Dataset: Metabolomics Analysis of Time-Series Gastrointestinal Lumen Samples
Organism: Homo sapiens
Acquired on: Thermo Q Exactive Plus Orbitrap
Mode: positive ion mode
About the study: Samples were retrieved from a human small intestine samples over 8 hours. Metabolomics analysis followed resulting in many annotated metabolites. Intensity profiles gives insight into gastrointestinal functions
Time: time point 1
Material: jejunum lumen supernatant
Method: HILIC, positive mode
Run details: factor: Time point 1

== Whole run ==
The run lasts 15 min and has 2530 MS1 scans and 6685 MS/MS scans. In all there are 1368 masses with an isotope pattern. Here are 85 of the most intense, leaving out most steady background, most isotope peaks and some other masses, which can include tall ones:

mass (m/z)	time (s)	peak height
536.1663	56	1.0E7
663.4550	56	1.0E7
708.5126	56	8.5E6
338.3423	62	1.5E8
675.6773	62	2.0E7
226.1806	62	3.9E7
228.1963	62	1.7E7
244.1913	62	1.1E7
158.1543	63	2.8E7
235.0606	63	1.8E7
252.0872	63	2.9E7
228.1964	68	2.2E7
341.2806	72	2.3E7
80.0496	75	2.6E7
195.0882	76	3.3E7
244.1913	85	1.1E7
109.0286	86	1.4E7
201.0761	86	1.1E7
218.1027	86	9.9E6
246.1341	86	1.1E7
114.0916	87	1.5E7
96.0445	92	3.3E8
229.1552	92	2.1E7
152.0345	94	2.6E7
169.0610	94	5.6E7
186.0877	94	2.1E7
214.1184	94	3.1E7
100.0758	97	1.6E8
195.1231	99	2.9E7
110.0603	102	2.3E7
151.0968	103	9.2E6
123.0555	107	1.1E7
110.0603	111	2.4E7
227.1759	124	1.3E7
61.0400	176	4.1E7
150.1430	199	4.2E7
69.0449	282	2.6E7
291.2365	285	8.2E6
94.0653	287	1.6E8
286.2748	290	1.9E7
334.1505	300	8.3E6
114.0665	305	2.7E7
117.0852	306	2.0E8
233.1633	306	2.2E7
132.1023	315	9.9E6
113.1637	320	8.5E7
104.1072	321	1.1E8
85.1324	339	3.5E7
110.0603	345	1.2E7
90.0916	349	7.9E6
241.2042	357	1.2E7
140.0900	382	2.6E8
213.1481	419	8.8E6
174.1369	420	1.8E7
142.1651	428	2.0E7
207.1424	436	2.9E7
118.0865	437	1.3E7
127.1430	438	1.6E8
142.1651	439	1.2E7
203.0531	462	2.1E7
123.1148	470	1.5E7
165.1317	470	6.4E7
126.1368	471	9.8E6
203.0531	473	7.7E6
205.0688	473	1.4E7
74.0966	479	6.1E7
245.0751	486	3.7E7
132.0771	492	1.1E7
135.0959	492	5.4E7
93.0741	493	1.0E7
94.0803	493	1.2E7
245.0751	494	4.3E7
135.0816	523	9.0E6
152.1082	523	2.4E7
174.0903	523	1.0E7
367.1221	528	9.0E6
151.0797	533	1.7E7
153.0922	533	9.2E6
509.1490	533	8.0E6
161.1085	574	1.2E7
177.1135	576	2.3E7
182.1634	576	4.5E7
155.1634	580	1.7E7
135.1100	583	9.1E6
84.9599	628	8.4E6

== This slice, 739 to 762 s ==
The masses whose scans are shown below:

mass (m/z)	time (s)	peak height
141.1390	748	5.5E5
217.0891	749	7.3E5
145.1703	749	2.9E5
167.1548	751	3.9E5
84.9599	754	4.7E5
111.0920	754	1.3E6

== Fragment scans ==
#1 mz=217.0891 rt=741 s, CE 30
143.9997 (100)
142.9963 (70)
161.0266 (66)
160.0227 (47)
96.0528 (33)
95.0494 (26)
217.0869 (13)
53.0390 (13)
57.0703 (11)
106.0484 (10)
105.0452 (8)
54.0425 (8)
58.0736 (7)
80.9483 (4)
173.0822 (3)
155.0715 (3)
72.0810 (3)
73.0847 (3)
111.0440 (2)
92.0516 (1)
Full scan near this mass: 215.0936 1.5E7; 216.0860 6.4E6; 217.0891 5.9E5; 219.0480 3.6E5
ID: Reads as magnesium adduct ion (MgC4H16N3O4Na+). Confidence 0.55.

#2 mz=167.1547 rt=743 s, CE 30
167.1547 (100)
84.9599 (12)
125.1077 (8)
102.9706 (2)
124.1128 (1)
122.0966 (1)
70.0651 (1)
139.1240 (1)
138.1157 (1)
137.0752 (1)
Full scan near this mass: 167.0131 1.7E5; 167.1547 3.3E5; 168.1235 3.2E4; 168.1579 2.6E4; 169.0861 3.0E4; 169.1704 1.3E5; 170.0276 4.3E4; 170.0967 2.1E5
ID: Composition C10H19N2+; not identified further.

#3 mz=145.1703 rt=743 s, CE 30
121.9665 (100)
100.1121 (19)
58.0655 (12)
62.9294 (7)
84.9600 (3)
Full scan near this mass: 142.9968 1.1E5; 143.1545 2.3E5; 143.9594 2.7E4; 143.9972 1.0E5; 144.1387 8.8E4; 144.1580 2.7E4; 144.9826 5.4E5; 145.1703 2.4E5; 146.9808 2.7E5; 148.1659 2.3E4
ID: Ion formula probably C8H21N2+. Much of the strong signal is not assigned to this ion. The spectrum may be mixed.

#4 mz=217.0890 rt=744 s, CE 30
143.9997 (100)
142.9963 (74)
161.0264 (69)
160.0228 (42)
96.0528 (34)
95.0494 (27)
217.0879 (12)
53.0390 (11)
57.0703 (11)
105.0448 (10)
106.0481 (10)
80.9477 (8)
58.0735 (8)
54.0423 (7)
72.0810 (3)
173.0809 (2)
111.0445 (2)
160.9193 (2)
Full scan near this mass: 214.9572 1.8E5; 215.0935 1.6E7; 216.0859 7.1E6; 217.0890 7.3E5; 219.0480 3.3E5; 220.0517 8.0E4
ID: Reads as magnesium adduct ion (MgC4H16N3O4Na+). Confidence 0.55.

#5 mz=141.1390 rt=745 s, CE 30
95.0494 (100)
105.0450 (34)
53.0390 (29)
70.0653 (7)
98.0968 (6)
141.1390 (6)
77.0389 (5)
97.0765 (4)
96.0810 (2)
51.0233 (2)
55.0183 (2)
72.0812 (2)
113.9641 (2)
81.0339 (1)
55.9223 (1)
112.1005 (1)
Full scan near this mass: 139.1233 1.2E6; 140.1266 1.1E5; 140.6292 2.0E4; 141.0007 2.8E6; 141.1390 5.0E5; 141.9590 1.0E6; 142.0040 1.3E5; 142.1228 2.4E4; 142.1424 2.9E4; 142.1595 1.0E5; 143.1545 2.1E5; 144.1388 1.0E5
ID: Likely formula C8H16N2 ([M+H]+, ion C8H17N2+). Much of the strong signal is not assigned to this ion. The spectrum may be mixed.

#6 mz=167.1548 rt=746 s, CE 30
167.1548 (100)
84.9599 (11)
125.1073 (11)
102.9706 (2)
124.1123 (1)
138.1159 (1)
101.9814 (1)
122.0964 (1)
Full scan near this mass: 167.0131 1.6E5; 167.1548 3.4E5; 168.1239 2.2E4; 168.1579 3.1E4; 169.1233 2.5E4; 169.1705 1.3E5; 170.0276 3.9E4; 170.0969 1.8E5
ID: Composition C10H19N2+; not identified further.

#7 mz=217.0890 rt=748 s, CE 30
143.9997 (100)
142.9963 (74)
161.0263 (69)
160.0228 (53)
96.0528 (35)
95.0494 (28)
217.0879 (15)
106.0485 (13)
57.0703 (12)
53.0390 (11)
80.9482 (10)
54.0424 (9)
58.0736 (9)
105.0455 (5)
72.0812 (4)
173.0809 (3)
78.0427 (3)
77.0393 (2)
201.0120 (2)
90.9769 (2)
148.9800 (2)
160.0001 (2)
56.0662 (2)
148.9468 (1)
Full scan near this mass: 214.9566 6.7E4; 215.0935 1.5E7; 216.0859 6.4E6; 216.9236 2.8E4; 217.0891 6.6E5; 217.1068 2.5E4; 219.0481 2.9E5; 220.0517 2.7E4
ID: Mass differences fit C4H8 to 161.0263. Small ions: 95.0494 C6H7O+, 57.0703 C4H9+, 53.0390 C4H5+.

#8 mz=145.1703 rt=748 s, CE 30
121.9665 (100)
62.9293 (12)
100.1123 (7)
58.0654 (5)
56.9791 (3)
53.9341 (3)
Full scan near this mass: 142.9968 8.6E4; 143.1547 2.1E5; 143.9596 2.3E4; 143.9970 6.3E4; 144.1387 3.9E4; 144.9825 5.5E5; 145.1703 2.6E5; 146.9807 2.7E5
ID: Ion formula probably C8H21N2+. Much of the strong signal is not assigned to this ion. The spectrum may be mixed.

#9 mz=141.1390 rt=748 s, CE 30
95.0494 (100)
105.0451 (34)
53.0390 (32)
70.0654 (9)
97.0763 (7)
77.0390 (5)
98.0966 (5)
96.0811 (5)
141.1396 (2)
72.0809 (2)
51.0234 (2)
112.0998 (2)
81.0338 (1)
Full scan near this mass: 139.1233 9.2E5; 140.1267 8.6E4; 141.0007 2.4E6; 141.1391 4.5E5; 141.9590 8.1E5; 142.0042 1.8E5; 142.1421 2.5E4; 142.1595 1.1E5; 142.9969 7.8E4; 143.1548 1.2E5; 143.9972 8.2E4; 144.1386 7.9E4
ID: Likely formula C8H16N2 ([M+H]+, ion C8H17N2+). Much of the strong signal is not assigned to this ion. The spectrum may be mixed.

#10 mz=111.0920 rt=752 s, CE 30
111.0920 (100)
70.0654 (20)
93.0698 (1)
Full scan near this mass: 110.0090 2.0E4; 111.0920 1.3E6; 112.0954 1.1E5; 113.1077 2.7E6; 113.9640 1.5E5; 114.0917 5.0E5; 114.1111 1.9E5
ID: Composition C6H11N2+; not identified further. A better scan would help confirm this. Confidence 0.98.
Assigned peaks:
70.0654 C4H8N+ (loss of C2H3N)
111.0920 C6H11N2+ precursor

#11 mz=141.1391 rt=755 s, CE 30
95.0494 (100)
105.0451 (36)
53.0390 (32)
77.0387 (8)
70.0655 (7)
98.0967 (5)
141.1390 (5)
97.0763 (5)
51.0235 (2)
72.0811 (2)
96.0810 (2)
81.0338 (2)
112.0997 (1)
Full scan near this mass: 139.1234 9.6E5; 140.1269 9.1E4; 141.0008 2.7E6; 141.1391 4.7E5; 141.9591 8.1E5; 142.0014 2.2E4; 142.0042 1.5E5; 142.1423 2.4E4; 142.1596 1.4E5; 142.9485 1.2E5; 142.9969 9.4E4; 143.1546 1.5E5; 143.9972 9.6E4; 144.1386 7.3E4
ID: Likely formula C8H16N2 ([M+H]+, ion C8H17N2+). Much of the strong signal is not assigned to this ion. The spectrum may be mixed.

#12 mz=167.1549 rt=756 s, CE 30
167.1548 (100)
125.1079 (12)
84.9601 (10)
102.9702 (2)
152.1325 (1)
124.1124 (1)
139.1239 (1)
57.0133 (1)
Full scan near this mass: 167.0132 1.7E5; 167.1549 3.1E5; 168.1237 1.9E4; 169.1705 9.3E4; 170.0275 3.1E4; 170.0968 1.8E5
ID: Composition C10H19N2+; not identified further. A better scan would help confirm this. Confidence 0.97.
Assigned peaks:
124.1124 C8H14N+ (loss of C2H5N)
125.1079 C7H13N2+ (loss of C3H6)
139.1239 C8H15N2+ (loss of C2H4)
167.1548 C10H19N2+ precursor

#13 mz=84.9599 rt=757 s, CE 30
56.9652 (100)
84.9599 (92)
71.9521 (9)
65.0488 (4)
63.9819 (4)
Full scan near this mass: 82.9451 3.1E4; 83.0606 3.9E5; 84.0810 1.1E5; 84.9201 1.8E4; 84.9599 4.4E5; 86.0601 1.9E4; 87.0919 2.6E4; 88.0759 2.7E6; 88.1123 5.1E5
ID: Likely inorganic or metal-containing ion. A better scan would help confirm this. Confidence 0.78.

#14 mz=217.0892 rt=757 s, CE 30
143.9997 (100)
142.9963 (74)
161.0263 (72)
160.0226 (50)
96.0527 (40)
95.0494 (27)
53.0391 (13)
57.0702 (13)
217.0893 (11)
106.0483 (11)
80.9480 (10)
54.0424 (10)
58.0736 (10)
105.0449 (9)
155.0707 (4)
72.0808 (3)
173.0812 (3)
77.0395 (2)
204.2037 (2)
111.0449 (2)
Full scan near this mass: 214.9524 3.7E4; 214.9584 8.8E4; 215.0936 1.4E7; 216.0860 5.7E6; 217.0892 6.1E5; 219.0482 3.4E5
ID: Reads as magnesium adduct ion (MgC4H16N3O4Na+). Confidence 0.55.

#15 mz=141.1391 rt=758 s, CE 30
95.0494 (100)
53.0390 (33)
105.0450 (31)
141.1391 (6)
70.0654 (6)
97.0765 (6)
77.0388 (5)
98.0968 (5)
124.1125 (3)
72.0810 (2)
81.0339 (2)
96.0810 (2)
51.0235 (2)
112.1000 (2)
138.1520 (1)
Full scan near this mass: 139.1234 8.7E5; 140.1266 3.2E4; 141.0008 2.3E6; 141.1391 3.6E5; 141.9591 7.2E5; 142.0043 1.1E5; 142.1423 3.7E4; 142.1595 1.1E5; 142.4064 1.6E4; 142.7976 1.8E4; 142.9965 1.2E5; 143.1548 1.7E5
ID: Likely formula C8H16N2 ([M+H]+, ion C8H17N2+). Much of the strong signal is not assigned to this ion. The spectrum may be mixed.

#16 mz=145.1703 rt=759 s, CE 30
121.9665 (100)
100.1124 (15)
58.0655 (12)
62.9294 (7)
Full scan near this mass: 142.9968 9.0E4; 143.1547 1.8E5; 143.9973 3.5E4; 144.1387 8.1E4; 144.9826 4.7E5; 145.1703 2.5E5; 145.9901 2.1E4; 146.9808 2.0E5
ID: Ion formula probably C8H21N2+. Much of the strong signal is not assigned to this ion. The spectrum may be mixed.

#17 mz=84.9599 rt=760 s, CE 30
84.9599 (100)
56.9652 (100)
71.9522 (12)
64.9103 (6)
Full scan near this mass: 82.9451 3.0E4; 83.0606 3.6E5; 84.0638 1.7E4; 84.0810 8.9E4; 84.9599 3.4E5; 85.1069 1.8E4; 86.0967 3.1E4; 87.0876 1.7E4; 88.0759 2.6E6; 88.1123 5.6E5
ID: Likely inorganic or metal-containing ion. A better scan would help confirm this. Confidence 0.78.

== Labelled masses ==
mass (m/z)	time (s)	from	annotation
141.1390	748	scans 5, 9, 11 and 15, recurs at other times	probably C8H16N2 [M+H]+ (the spectrum may be mixed) (perhaps background, or a peak's tail)
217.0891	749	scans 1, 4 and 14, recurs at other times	probably a magnesium adduct ion (perhaps background, or a peak's tail)
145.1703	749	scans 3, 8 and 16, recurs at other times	tentatively C8H21N2+ (the spectrum may be mixed) (perhaps background, or a peak's tail)
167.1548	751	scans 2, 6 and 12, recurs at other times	probably C10H19N2+ (perhaps background, or a peak's tail)
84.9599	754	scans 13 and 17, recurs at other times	probably an inorganic or metal-containing ion (perhaps background, or a peak's tail)
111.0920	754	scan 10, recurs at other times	probably C6H11N2+ (perhaps background, or a peak's tail)